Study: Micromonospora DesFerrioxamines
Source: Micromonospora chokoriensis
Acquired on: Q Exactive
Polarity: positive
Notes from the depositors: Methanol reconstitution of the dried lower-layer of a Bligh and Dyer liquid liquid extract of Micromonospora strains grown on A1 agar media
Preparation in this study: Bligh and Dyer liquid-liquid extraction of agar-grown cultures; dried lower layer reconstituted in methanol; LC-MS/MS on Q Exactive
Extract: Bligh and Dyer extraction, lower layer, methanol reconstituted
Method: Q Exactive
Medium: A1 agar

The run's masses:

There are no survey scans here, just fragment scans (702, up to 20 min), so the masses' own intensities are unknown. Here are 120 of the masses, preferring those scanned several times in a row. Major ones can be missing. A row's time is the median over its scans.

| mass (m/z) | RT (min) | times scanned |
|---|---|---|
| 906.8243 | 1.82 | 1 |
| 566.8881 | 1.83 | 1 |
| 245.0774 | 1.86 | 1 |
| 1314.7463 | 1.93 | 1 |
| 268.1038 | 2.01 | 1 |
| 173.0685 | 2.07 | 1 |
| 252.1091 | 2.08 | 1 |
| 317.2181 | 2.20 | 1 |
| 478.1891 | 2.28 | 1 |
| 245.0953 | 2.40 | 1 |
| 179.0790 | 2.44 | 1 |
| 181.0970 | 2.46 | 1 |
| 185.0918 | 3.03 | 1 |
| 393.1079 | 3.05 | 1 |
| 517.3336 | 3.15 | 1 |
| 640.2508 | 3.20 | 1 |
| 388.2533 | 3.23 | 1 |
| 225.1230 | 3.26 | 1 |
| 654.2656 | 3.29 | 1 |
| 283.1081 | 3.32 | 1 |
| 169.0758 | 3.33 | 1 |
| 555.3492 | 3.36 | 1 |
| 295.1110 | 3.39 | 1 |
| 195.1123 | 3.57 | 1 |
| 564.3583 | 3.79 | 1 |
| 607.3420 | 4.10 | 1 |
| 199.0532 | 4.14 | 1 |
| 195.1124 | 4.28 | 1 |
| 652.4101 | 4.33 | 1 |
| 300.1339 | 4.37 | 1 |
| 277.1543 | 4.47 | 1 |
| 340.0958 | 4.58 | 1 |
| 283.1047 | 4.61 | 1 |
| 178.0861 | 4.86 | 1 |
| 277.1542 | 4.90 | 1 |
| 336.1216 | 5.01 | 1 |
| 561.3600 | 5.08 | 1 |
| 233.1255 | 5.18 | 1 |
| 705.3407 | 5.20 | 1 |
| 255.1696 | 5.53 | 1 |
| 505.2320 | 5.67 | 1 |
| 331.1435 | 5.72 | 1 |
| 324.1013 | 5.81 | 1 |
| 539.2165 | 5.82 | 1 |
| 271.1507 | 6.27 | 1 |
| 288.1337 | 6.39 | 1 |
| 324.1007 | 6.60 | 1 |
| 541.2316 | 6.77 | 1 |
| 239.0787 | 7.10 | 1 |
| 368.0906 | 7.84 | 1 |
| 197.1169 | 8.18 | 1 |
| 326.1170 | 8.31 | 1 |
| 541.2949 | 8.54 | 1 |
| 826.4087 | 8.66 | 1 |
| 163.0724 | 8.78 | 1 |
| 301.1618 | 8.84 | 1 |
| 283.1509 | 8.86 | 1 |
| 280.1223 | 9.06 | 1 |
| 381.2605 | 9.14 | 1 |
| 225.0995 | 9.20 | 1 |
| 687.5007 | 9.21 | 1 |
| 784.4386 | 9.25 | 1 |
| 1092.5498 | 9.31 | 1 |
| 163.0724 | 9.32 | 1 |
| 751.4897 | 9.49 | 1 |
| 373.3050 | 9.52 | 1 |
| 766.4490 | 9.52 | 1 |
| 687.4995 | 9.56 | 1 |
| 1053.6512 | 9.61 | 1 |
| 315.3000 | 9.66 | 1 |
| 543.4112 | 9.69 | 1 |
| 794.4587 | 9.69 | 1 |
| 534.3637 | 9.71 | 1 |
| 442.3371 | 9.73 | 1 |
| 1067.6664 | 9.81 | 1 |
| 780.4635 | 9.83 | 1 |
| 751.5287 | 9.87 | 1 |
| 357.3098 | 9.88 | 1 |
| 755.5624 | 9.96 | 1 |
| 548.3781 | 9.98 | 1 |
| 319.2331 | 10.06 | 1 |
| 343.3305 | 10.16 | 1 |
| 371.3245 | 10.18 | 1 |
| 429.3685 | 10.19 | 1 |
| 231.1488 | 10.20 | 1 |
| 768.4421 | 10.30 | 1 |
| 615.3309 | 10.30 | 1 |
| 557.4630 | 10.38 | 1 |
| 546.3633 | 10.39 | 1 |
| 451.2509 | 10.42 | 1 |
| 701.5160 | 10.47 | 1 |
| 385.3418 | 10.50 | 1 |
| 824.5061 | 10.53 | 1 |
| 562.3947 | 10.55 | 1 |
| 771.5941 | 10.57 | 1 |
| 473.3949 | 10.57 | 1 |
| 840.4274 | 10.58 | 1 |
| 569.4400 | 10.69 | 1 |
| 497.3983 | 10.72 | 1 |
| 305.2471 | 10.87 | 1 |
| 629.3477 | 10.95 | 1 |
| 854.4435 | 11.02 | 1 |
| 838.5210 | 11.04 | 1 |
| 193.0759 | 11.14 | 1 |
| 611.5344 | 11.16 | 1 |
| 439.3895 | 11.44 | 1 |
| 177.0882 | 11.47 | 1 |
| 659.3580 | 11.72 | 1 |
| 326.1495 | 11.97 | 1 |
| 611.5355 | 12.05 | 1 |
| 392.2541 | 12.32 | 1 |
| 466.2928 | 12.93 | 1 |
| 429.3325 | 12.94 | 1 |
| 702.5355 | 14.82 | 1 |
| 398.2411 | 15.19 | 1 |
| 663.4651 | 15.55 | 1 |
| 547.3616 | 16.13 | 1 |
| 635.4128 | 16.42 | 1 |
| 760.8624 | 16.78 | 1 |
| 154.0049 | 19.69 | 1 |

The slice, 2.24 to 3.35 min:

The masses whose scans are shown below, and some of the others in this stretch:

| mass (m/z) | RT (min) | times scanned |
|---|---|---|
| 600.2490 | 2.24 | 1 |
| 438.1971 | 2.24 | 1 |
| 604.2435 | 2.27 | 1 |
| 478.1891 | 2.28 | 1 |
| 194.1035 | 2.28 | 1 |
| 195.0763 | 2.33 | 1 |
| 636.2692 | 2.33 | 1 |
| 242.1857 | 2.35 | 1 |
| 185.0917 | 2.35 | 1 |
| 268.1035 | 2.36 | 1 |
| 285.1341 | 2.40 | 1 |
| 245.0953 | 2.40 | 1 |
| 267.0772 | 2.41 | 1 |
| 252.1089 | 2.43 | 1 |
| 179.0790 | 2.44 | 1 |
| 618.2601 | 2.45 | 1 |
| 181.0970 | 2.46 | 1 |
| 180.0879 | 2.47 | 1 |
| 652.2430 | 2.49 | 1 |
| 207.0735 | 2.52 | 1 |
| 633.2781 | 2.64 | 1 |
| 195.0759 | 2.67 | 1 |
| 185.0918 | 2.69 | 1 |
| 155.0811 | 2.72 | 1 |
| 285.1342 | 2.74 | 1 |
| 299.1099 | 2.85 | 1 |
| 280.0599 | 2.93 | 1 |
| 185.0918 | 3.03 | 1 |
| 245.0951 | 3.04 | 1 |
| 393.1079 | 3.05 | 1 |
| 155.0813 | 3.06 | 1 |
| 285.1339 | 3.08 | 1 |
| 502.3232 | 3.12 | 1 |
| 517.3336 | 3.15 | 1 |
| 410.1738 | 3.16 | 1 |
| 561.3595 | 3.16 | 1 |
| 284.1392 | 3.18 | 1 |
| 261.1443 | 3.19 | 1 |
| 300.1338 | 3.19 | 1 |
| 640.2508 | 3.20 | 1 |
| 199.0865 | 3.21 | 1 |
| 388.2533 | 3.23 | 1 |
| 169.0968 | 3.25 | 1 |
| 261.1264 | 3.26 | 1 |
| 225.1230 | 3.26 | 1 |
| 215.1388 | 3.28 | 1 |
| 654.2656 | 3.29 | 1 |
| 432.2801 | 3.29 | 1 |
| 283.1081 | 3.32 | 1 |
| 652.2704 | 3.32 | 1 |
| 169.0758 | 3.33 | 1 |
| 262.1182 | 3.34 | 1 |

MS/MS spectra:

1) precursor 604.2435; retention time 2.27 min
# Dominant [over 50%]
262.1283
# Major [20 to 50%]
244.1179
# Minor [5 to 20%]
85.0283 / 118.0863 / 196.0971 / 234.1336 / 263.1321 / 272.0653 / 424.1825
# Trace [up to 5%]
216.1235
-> C23H42NO17+; most likely C23H41NO17 as [M+H]+. No structure assigned. (p = 0.94).
Peaks: 85.0283 = C4H5O2+; 118.0863 = C5H12NO2+; 196.0971 = C10H14NO3+; 216.1235 = C10H18NO4+; 234.1336 = C10H20NO5+; 244.1179 = C11H18NO5+; 262.1283 = C11H20NO6+; 424.1825 = C17H30NO11+

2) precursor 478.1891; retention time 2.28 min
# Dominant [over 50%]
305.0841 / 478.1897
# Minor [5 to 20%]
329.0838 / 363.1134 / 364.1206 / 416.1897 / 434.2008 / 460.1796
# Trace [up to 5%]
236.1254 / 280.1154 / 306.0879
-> C18H33NNaO12+; most likely C18H33NO12 as [M+Na]+. No structure assigned. (p = 0.97).
Peaks: 236.1254 = C11H19NNaO3+; 280.1154 = C12H19NNaO5+; 305.0841 = C10H18NaO9+; 329.0838 = C12H18NaO9+; 364.1206 = C12H23NNaO10+; 416.1897 = C17H31NNaO9+ (loss of CH2O3); 434.2008 = C17H33NNaO10+ (loss of CO2); 460.1796 = C18H31NNaO11+ (loss of H2O); 478.1897 = C18H33NNaO12+ (precursor)

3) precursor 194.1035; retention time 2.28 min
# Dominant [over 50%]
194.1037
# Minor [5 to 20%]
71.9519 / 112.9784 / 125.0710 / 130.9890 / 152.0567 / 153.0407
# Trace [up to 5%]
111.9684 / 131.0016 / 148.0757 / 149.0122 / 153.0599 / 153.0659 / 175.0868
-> Tentative composition C8H12N5O+. The call may need more than this one scan.

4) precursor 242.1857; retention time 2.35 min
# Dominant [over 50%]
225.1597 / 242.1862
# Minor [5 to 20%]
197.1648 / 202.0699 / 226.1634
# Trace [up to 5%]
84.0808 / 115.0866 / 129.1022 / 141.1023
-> C12H24N3O2+; most likely C12H23N3O2 as [M+H]+. No structure assigned. (p = 0.72).
Peaks: 197.1648 = C11H21N2O+ (loss of CH3NO); 225.1597 = C12H21N2O2+ (loss of NH3); 242.1862 = C12H24N3O2+ (precursor)
Structure candidates for C12H23N3O2 [M+H]+, most likely first: 3-(4-aminobutyl)-6-(2-methylpropyl)piperazine-2,5-dione, CC(C)CC1NC(=O)C(CCCCN)NC1=O, p=40%; 3-(4-aminobutyl)-6-[(2S)-butan-2-yl]piperazine-2,5-dione, CCC(C)C1NC(=O)C(CCCCN)NC1=O (in silico), p=10%; none of these, p=50%

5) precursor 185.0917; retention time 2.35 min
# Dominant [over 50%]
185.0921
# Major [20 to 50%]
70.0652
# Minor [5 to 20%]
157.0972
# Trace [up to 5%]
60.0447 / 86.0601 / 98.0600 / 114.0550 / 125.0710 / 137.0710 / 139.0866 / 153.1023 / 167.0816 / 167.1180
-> Composition C8H13N2O3+; not identified further. (p = 1.00). Class: Carboxylic acids and derivatives.
Peaks: 60.0447 = C2H6NO+; 70.0652 = C4H8N+; 86.0601 = C4H8NO+ (loss of C4H5NO2); 98.0600 = C5H8NO+ (loss of C3H5NO2); 125.0710 = C6H9N2O+ (loss of C2H4O2); 137.0710 = C7H9N2O+ (loss of CH4O2); 139.0866 = C7H11N2O+ (loss of CH2O2); 157.0972 = C7H13N2O2+ (loss of CO); 167.0816 = C8H11N2O2+ (loss of H2O); 185.0921 = C8H13N2O3+ (precursor)
Structure candidates for C8H12N2O3 [M+H]+, most likely first: O=C1NC(CO)C(=O)N2CCCC12, p=47%; none of these, p=53%

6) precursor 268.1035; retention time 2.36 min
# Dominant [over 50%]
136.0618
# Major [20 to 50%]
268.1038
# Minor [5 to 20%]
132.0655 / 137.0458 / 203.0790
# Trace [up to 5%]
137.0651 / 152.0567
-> Best structure, with high confidence: Adenosine, Nc1ncnc2c1ncn2C1OC(CO)C(O)C1O (C10H13N5O4, [M+H]+). (p = 0.91). Class: Purine nucleosides.
Peaks: 132.0655 = C5H10NO3+; 136.0618 = C5H6N5+ protonated adenine; 137.0458 = C5H5N4O+; 152.0567 = C5H6N5O+; 268.1038 = C10H14N5O4+ (precursor)
Structure candidates for C10H13N5O4 [M+H]+, most likely first: Adenosine, Nc1ncnc2c1ncn2C1OC(CO)C(O)C1O, p=91%; none of these, p=9%

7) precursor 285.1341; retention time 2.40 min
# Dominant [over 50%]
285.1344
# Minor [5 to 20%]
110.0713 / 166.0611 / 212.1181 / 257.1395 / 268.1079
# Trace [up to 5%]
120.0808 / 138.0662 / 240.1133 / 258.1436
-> [M+H]+ of C15H16N4O2; a weak lead is CYCLO(-HIS-PHE), O=C1NC(Cc2cnc[nH]2)C(=O)NC1Cc1ccccc1 or something close to it. (p = 0.65). Class: Carboxylic acids and derivatives.
Peaks: 110.0713 = C5H8N3+; 120.0808 = C8H10N+; 138.0662 = C6H8N3O+; 166.0611 = C7H8N3O2+; 212.1181 = C13H14N3+ (loss of C2H3NO2); 240.1133 = C14H14N3O+ (loss of CH3NO); 257.1395 = C14H17N4O+ (loss of CO); 268.1079 = C15H14N3O2+ (loss of NH3); 285.1344 = C15H17N4O2+ (precursor)

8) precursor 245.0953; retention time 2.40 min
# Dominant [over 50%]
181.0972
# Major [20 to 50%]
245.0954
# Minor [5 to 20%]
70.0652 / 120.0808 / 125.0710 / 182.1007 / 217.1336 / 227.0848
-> C10H17N2O3S+; most likely C10H16N2O3S as [M+H]+. No structure assigned. (p = 0.95). Class: Carboxylic acids and derivatives.
Peaks: 70.0652 = C4H8N+; 120.0808 = C8H10N+; 125.0710 = C6H9N2O+; 181.0972 = C9H13N2O2+ (loss of CH4OS); 227.0848 = C10H15N2O2S+ (loss of H2O); 245.0954 = C10H17N2O3S+ (precursor)
Structure candidates for C10H16N2O3S [M+H]+, most likely first: Cyclo(L-Pro-OMet), C[S+]([O-])CCC1NC(=O)C2CCCN2C1=O, p=35%; none of these, p=65%

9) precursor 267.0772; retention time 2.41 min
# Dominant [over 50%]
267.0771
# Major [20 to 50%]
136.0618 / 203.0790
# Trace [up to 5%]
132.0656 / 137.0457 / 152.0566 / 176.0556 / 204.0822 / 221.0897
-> Appears at about the same time as scan 8, and together they fit one molecule, C10H16N2O3S, as [M+H]+ there and [M+Na]+ here. That would make the ion C10H16N2NaO3S+.
Peaks: 132.0656 = C5H10NO3+; 203.0790 = C9H12N2NaO2+ (loss of CH4OS); 221.0897 = C9H14N2NaO3+ (loss of CH2S); 267.0771 = C10H16N2NaO3S+ (precursor)
Structure candidates for C10H16N2O3S [M+Na]+, most likely first: Cyclo(L-Pro-OMet), C[S+]([O-])CCC1NC(=O)C2CCCN2C1=O, p=50%; none of these, p=50%

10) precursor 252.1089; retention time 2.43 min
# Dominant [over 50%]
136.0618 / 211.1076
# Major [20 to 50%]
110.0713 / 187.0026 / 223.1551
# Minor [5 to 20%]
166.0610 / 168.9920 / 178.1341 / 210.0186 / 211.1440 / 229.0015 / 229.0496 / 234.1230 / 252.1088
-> Composition C10H14N5O3+; not identified further. A better scan would help confirm this.

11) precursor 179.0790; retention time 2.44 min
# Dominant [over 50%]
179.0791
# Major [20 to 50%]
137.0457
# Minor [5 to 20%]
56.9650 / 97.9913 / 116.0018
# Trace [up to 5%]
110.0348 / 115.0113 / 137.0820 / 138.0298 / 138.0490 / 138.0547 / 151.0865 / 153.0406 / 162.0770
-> Tentative composition C7H12N2NaO2+. May be an in-source fragment.

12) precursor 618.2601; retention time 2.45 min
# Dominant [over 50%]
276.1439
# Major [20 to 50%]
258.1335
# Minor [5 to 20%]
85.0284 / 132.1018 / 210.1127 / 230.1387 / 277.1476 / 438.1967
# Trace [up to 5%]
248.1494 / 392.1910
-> C24H44NO17+; most likely C24H43NO17 as [M+H]+. No structure assigned. (p = 0.95).
Peaks: 85.0284 = C4H5O2+; 132.1018 = C6H14NO2+; 210.1127 = C11H16NO3+; 230.1387 = C11H20NO4+; 248.1494 = C11H22NO5+; 258.1335 = C12H20NO5+; 276.1439 = C12H22NO6+; 392.1910 = C17H30NO9+; 438.1967 = C18H32NO11+

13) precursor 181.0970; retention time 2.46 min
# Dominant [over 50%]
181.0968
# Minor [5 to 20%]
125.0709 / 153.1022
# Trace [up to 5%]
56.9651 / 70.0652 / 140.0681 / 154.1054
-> Composition C9H13N2O2+; not identified further. (p = 1.00).
Peaks: 70.0652 = C4H8N+; 125.0709 = C6H9N2O+ (loss of C3H4O); 153.1022 = C8H13N2O+ (loss of CO); 181.0968 = C9H13N2O2+ (precursor)

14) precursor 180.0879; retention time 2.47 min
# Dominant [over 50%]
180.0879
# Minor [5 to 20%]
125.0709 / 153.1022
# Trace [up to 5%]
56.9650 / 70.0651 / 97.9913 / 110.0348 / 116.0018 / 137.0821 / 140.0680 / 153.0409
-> Tentative composition C7H10N5O+. The call may need more than this one scan.

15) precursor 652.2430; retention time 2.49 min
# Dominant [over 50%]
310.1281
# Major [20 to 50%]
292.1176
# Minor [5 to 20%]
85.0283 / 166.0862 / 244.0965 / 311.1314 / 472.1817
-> C27H42NO17+; most likely C27H41NO17 as [M+H]+. No structure assigned. (p = 0.98).
Peaks: 85.0283 = C4H5O2+; 166.0862 = C9H12NO2+; 244.0965 = C14H14NO3+; 292.1176 = C15H18NO5+; 310.1281 = C15H20NO6+; 472.1817 = C21H30NO11+

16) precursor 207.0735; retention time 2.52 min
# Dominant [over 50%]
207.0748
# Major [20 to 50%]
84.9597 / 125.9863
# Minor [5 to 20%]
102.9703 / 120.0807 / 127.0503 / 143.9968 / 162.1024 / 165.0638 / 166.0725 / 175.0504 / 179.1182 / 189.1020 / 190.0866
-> Composition C8H12N2NaO3+; not identified further. This ion alone may not settle the call.

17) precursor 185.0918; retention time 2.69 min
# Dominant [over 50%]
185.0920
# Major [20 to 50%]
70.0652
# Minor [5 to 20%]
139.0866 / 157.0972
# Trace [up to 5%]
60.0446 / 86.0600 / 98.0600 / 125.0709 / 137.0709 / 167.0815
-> C8H13N2O3+; most likely C8H12N2O3 as [M+H]+. No structure assigned. (p = 0.72).
Peaks: 60.0446 = C2H6NO+; 70.0652 = C4H8N+; 86.0600 = C4H8NO+ (loss of C4H5NO2); 98.0600 = C5H8NO+ (loss of C3H5NO2); 125.0709 = C6H9N2O+ (loss of C2H4O2); 137.0709 = C7H9N2O+ (loss of CH4O2); 139.0866 = C7H11N2O+ (loss of CH2O2); 157.0972 = C7H13N2O2+ (loss of CO); 167.0815 = C8H11N2O2+ (loss of H2O); 185.0920 = C8H13N2O3+ (precursor)
Structure candidates for C8H12N2O3 [M+H]+, most likely first: O=C1NC(CO)C(=O)N2CCCC12, p=17%; none of these, p=83%

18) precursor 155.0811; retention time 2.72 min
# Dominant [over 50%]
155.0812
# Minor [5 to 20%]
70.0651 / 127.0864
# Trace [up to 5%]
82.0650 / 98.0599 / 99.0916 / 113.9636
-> [M+H]+ of C7H10N2O2; a weak lead is Cyclo-prolylglycine, O=C1NCC(=O)N2CCCC12 or something close to it. (p = 0.67). Class: Carboxylic acids and derivatives.
Peaks: 70.0651 = C4H8N+ (loss of C3H3NO2); 82.0650 = C5H8N+ (loss of C2H3NO2); 98.0599 = C5H8NO+ (loss of C2H3NO); 99.0916 = C5H11N2+ (loss of C2O2); 127.0864 = C6H11N2O+ (loss of CO); 155.0812 = C7H11N2O2+ (precursor)

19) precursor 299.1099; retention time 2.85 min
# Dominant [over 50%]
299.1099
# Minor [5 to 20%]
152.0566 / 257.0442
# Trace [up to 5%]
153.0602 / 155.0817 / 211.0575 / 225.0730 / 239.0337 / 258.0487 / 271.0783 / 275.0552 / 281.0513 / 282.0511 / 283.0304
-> Tentative composition C12H20NaO7+.

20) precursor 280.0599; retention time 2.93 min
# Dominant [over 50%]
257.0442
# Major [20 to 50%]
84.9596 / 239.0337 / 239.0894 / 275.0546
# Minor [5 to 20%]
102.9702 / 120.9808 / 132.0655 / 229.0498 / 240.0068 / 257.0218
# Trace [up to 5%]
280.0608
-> Reads as calcium adduct ion (CaC10H14N3O4+). (p = 0.51)

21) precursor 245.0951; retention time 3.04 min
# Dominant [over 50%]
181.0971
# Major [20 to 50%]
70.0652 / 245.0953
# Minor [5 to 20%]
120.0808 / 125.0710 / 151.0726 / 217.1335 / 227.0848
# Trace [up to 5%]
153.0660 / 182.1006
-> C10H17N2O3S+; most likely C10H16N2O3S as [M+H]+. No structure assigned. (p = 0.98). Class: Carboxylic acids and derivatives.
Peaks: 70.0652 = C4H8N+; 120.0808 = C8H10N+; 125.0710 = C6H9N2O+; 181.0971 = C9H13N2O2+ (loss of CH4OS); 227.0848 = C10H15N2O2S+ (loss of H2O); 245.0953 = C10H17N2O3S+ (precursor)
Structure candidates for C10H16N2O3S [M+H]+, most likely first: Cyclo(L-Pro-OMet), C[S+]([O-])CCC1NC(=O)C2CCCN2C1=O, p=33%; none of these, p=67%

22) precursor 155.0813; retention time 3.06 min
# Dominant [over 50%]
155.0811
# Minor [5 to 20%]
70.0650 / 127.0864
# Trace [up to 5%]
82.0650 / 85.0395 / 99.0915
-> Cyclo-prolylglycine, O=C1NCC(=O)N2CCCC12 or a close isomer (C7H10N2O2, [M+H]+). (p = 0.92). Class: Carboxylic acids and derivatives.
Peaks: 70.0650 = C4H8N+ (loss of C3H3NO2); 82.0650 = C5H8N+ (loss of C2H3NO2); 85.0395 = C3H5N2O+ (loss of C4H6O); 99.0915 = C5H11N2+ (loss of C2O2); 127.0864 = C6H11N2O+ (loss of CO); 155.0811 = C7H11N2O2+ (precursor)

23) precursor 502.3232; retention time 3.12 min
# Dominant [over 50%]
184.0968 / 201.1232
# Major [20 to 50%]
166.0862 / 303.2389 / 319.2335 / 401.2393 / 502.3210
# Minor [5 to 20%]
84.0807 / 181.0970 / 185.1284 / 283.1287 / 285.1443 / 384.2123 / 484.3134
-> Tentatively NCCCCCN(O)C(=O)CCC(=O)NCCCCCN(O)C(=O)CCC(=O)NCCCCC=O (C23H43N5O7, [M+H]+). (p = 0.68). Class: Fatty Acyls.
Peaks: 84.0807 = C5H10N+; 166.0862 = C9H12NO2+; 181.0970 = C9H13N2O2+; 184.0968 = C9H14NO3+; 185.1284 = C9H17N2O2+; 201.1232 = C9H17N2O3+; 283.1287 = C13H19N2O5+; 285.1443 = C13H21N2O5+; 303.2389 = C14H31N4O3+; 319.2335 = C14H31N4O4+; 384.2123 = C18H30N3O6+; 401.2393 = C18H33N4O6+; 484.3134 = C23H42N5O6+ (loss of H2O); 502.3210 = C23H44N5O7+ (precursor)
Structure candidates for C23H43N5O7 [M+H]+, most likely first: NCCCCCN(O)C(=O)CCC(=O)NCCCCCN(O)C(=O)CCC(=O)NCCCCC=O, p=68%; none of these, p=32%

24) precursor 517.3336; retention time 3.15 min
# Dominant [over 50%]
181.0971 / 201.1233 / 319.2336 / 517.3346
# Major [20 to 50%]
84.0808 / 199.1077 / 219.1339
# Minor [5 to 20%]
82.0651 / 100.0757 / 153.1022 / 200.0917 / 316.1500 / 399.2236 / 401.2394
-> [M+H]+ of C23H44N6O7; a weak lead is abloxime / IC202C, NCCCCCN(O)C(=O)CCC(=O)NCCCCCN(O)C(=O)CCC(=O)NCCCCC=NO or something close to it. (p = 0.64).
Peaks: 82.0651 = C5H8N+; 84.0808 = C5H10N+; 100.0757 = C5H10NO+; 153.1022 = C8H13N2O+; 181.0971 = C9H13N2O2+; 199.1077 = C9H15N2O3+; 200.0917 = C9H14NO4+; 201.1233 = C9H17N2O3+; 219.1339 = C9H19N2O4+; 316.1500 = C13H22N3O6+; 319.2336 = C14H31N4O4+; 399.2236 = C18H31N4O6+; 401.2394 = C18H33N4O6+; 517.3346 = C23H45N6O7+ (precursor)
Structure candidates for C23H44N6O7 [M+H]+, most likely first: abloxime / IC202C, NCCCCCN(O)C(=O)CCC(=O)NCCCCCN(O)C(=O)CCC(=O)NCCCCC=NO, p=21%; none of these, p=79%

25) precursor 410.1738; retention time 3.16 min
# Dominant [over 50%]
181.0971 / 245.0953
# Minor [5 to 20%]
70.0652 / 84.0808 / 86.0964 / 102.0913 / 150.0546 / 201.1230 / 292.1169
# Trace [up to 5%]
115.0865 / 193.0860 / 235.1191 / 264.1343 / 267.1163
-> C19H28N3O5S+; most likely C19H27N3O5S as [M+H]+. No structure assigned. (p = 0.92).
Peaks: 70.0652 = C4H8N+; 84.0808 = C5H10N+; 86.0964 = C5H12N+; 102.0913 = C5H12NO+; 115.0865 = C5H11N2O+; 150.0546 = C8H8NO2+; 181.0971 = C9H13N2O2+; 193.0860 = C11H13O3+; 201.1230 = C9H17N2O3+; 264.1343 = C13H18N3O3+; 267.1163 = C13H19N2O2S+; 292.1169 = C15H18NO5+
Structure candidates for C19H27N3O5S [M+H]+, most likely first: CS(=O)CCC(NC(=O)C1CCCN1)C(=O)NC(Cc1ccccc1)C(=O)O (in silico), p=16%; CS(=O)CCC(N)C(=O)N1CCCC1C(=O)NC(Cc1ccccc1)C(=O)O (in silico), p=5%; none of these, p=79%

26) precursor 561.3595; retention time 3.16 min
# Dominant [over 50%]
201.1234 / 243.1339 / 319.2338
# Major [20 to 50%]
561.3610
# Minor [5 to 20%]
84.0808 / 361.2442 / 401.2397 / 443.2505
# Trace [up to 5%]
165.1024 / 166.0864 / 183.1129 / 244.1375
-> Neutral formula C25H48N6O8 ([M+H]+); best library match deferoxamine, SMILES CC(=O)N(O)CCCCCNC(=O)CCC(=O)N(O)CCCCCNC(=O)CCC(=O)N(O)CCCCCN. Compound class: Organic acids and derivatives > Carboxylic acids and derivatives.
Peaks: 84.0808 = C5H10N+; 165.1024 = C9H13N2O+; 166.0864 = C9H12NO2+; 183.1129 = C9H15N2O2+; 201.1234 = C9H17N2O3+; 243.1339 = C11H19N2O4+ (piece *C(=O)CCC(=O)NCCCCCN(O)C(C)=O); 319.2338 = C14H31N4O4+ (piece *N(O)CCCCCNC(=O)CCC(=O)N(O)CCCCCN); 361.2442 = C16H33N4O5+; 401.2397 = C18H33N4O6+; 443.2505 = C20H35N4O7+; 561.3610 = C25H49N6O8+ (precursor)

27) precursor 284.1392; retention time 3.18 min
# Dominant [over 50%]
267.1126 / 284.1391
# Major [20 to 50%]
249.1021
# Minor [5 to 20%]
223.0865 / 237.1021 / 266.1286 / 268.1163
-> C16H18N3O2+; most likely C16H17N3O2 as [M+H]+. No structure assigned. (p = 0.91).
Peaks: 223.0865 = C14H11N2O+ (loss of C2H7NO); 237.1021 = C15H13N2O+ (loss of CH5NO); 249.1021 = C16H13N2O+ (loss of H2O + NH3); 266.1286 = C16H16N3O+ (loss of H2O); 267.1126 = C16H15N2O2+ (loss of NH3); 284.1391 = C16H18N3O2+ (precursor)

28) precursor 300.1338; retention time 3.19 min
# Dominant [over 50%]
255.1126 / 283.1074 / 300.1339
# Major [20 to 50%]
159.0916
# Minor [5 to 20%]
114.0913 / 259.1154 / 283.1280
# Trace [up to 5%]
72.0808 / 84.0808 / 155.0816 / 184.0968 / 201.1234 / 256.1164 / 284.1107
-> C16H18N3O3+; most likely C16H17N3O3 as [M+H]+. No structure assigned. (p = 0.91).
Peaks: 72.0808 = C4H10N+; 114.0913 = C6H12NO+; 155.0816 = C7H11N2O2+; 159.0916 = C10H11N2+; 255.1126 = C15H15N2O2+ (loss of CH3NO); 283.1074 = C16H15N2O3+ (loss of NH3); 300.1339 = C16H18N3O3+ (precursor)

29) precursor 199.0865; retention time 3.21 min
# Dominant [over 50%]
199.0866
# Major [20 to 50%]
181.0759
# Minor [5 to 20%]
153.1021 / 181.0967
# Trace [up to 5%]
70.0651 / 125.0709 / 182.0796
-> C12H11N2O+; most likely C12H10N2O as [M+H]+. No structure assigned. (p = 0.98).
Peaks: 181.0759 = C12H9N2+ (loss of H2O); 199.0866 = C12H11N2O+ (precursor)
Structure candidates for C12H10N2O [M+H]+, most likely first: 4-Nitrosodiphenylamine, O=Nc1ccc(Nc2ccccc2)cc1, p=15%; OCc1nccc2c1[nH]c1ccccc12, p=10%; 1-methyl-9H-pyrido[3,4-b]indol-3-ol, Cc1nc(O)cc2c1[nH]c1ccccc12, p=8%; 3-methyl-2,5-dihydropyrrolo[3,4-c]quinolin-4-one, Cc1[nH]cc2c1c(=O)[nH]c1ccccc12, p=5%; 9H-pyrido[3,4-b]indol-3-ylmethanol, OCc1cc2c(cn1)[nH]c1ccccc12, p=4%; none of these, p=58%

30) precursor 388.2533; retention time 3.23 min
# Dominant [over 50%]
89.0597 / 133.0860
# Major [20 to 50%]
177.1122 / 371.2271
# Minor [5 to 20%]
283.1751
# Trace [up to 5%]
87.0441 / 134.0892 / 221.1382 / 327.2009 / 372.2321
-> Best structure, with high confidence: Octaethylene glycol, OCCOCCOCCOCCOCCOCCOCCOCCO (C16H34O9, [M+NH4]+). (p = 0.90). Class: Organooxygen compounds.
Peaks: 87.0441 = C4H7O2+; 89.0597 = C4H9O2+ (piece *CCOCCO); 133.0860 = C6H13O3+ (piece *CCOCCOCCO); 177.1122 = C8H17O4+ (piece *CCOCCOCCOCCO); 283.1751 = C12H27O7+ (piece *OCCOCCOCCOCCOCCOCCO); 327.2009 = C14H31O8+ (piece *OCCOCCOCCOCCOCCOCCOCCO); 371.2271 = C16H35O9+ (loss of NH3)
Structure candidates for C16H34O9 [M+NH4]+, most likely first: Octaethylene glycol, OCCOCCOCCOCCOCCOCCOCCOCCO, p=90%; none of these, p=10%

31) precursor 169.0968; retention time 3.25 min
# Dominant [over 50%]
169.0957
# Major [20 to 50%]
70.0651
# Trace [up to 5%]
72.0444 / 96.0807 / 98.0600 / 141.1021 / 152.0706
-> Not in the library, but it fragments like Cyclo(proline-leucine) (CC(C)CC1NC(=O)C2CCCN2C1=O) offset by -42.0470 = -C3H6. Formula C8H12N2O2, [M+H]+. The formula is firmer than the structure.
Peaks: 70.0651 = C4H8N+ (loss of C4H5NO2); 72.0444 = C3H6NO+ (loss of C5H7NO); 96.0807 = C6H10N+ (loss of C2H3NO2); 98.0600 = C5H8NO+ (loss of C3H5NO); 141.1021 = C7H13N2O+ (loss of CO); 152.0706 = C8H10NO2+ (loss of NH3); 169.0957 = C8H13N2O2+ (precursor)

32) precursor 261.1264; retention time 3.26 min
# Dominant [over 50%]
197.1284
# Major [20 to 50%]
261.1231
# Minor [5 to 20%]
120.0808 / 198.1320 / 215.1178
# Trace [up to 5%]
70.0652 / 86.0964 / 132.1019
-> C11H21N2O3S+; most likely C11H20N2O3S as [M+H]+. No structure assigned. (p = 0.95). Class: Carboxylic acids and derivatives.
Peaks: 86.0964 = C5H12N+; 120.0808 = C8H10N+; 197.1284 = C10H17N2O2+ (loss of CH4OS)

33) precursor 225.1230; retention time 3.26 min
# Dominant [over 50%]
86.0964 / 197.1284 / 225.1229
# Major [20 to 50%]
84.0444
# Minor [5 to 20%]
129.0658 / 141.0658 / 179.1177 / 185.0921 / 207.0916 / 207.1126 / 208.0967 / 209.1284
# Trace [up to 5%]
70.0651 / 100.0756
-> Composition C11H17N2O3+; not identified further. (p = 1.00).
Peaks: 70.0651 = C4H8N+; 84.0444 = C4H6NO+; 86.0964 = C5H12N+; 100.0756 = C5H10NO+; 129.0658 = C5H9N2O2+ (loss of C6H8O); 141.0658 = C6H9N2O2+ (loss of C5H8O); 179.1177 = C10H15N2O+ (loss of CH2O2); 185.0921 = C8H13N2O3+ (loss of C3H4); 197.1284 = C10H17N2O2+ (loss of CO); 207.1126 = C11H15N2O2+ (loss of H2O); 208.0967 = C11H14NO3+ (loss of NH3); 225.1229 = C11H17N2O3+ (precursor)
Structure candidates, most likely first: Pyroglutamylleucine, CC(C)CC(NC(=O)C1CCC(=O)N1)C(=O)O as [M+H-H2O]+, p=14%; CC(C)CC1NC(=O)C(CCC(=O)O)NC1=O as [M+H-H2O]+, p=13%; CC(C)CC1NC(=O)C2CC(=O)CN2C1=O as [M+H]+ (in silico), p=3%; none of these, p=70%

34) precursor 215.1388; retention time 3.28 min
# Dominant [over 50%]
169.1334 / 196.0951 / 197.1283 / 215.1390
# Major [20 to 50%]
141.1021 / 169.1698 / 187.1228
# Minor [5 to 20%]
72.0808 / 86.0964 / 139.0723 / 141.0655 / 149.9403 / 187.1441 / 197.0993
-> Composition C10H19N2O3+; not identified further. (p = 0.98).
Peaks: 72.0808 = C4H10N+; 86.0964 = C5H12N+; 141.0655 = C6H9N2O2+ (loss of C4H10O); 141.1021 = C7H13N2O+ (loss of C3H6O2); 169.1334 = C9H17N2O+ (loss of CH2O2); 187.1441 = C9H19N2O2+ (loss of CO); 197.1283 = C10H17N2O2+ (loss of H2O); 215.1390 = C10H19N2O3+ (precursor)
Structure candidates for C10H18N2O3 [M+H]+, most likely first: CC(C)CC1NC(=O)C(C(C)O)NC1=O, p=14%; none of these, p=86%

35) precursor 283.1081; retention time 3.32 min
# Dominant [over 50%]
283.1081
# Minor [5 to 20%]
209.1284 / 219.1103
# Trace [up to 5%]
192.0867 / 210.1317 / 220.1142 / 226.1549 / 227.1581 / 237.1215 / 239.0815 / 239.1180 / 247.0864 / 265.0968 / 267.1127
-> Comes out with scan 32, and together they fit one molecule, C11H20N2O3S, as [M+H]+ there and [M+Na]+ here. So this ion is probably C11H20N2NaO3S+.
Peaks: 209.1284 = C11H17N2O2+; 219.1103 = C10H16N2NaO2+ (loss of CH4OS); 237.1215 = C10H18N2NaO3+ (loss of CH2S); 239.0815 = C9H16N2NaO2S+ (loss of C2H4O); 239.1180 = C10H20N2NaOS+ (loss of CO2); 283.1081 = C11H20N2NaO3S+ (precursor)

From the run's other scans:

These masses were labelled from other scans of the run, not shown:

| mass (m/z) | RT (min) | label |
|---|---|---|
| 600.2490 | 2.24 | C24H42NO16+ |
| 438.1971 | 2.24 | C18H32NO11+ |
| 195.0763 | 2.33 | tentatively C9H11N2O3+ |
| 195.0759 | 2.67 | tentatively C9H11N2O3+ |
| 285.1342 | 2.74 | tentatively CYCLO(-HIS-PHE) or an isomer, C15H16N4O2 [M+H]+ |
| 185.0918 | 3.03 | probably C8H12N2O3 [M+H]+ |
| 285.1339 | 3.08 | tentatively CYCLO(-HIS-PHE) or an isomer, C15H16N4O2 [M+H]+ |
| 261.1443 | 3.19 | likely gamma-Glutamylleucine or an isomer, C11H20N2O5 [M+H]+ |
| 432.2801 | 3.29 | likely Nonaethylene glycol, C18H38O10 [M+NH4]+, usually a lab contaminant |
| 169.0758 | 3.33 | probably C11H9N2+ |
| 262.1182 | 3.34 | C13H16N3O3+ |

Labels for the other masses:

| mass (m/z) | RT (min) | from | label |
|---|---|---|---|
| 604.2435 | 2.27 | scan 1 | probably C23H41NO17 [M+H]+ |
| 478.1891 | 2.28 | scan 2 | probably C18H33NO12 [M+Na]+ |
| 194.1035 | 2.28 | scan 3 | tentatively C8H12N5O+ |
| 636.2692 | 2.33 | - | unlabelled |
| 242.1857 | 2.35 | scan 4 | probably C12H23N3O2 [M+H]+ |
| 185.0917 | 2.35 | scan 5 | C8H13N2O3+ |
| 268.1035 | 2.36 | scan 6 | Adenosine, C10H13N5O4 [M+H]+ |
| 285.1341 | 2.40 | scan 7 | tentatively CYCLO(-HIS-PHE) or an isomer, C15H16N4O2 [M+H]+ |
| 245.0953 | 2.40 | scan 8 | probably C10H16N2O3S [M+H]+ |
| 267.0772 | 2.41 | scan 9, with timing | probably [M+Na]+ of the molecule that gives 245.0953 (C10H16N2O3S) |
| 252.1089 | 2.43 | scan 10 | probably C10H14N5O3+ |
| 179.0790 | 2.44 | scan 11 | tentatively C7H12N2NaO2+ |
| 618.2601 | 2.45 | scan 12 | probably C24H43NO17 [M+H]+ |
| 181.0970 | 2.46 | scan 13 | C9H13N2O2+ |
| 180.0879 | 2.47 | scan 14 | tentatively C7H10N5O+ |
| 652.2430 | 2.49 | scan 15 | probably C27H41NO17 [M+H]+ |
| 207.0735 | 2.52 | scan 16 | probably C8H12N2NaO3+ |
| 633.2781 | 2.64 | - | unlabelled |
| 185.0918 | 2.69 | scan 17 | probably C8H12N2O3 [M+H]+ |
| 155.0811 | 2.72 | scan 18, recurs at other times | tentatively Cyclo-prolylglycine or an isomer, C7H10N2O2 [M+H]+ (perhaps background, or a peak's tail) |
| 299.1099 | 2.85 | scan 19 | tentatively C12H20NaO7+ |
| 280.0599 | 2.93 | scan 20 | probably a calcium adduct ion |
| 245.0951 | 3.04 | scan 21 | probably C10H16N2O3S [M+H]+ |
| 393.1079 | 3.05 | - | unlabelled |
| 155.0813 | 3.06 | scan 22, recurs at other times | Cyclo-prolylglycine or an isomer, C7H10N2O2 [M+H]+ (perhaps background, or a peak's tail) |
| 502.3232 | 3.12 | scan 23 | tentatively NCCCCCN(O)C(=O)CCC(=O)NCCCCCN(O)C(=O)CCC(=O)NCCCCC=O, C23H43N5O7 [M+H]+ |
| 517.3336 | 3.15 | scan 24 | tentatively abloxime / IC202C or an isomer, C23H44N6O7 [M+H]+ |
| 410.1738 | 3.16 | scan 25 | probably C19H27N3O5S [M+H]+ |
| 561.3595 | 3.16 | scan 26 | putatively deferoxamine, C25H48N6O8 [M+H]+ |
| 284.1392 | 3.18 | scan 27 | probably C16H17N3O2 [M+H]+ |
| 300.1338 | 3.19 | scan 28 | probably C16H17N3O3 [M+H]+ |
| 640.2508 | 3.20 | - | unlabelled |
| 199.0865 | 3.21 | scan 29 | probably C12H10N2O [M+H]+ |
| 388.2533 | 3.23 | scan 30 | Octaethylene glycol, C16H34O9 [M+NH4]+, usually a lab contaminant |
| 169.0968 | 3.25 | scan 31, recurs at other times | probably C8H12N2O2 [M+H]+ (perhaps background, or a peak's tail) |
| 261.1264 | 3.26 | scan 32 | probably C11H20N2O3S [M+H]+ |
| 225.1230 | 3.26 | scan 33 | C11H17N2O3+ |
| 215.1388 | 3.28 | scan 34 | C10H19N2O3+ |
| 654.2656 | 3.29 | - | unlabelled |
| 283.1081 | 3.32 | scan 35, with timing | probably [M+Na]+ of the molecule that gives 261.1264 (C11H20N2O3S) |
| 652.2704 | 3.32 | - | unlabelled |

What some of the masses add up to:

- At 2.40 min, 2 masses probably come from one molecule, C10H16N2O3S: 245.0953 [M+H]+ and 267.0772 [M+Na]+.
- At 3.26 min, 2 masses probably come from one molecule, C11H20N2O3S: 261.1264 [M+H]+ and 283.1081 [M+Na]+.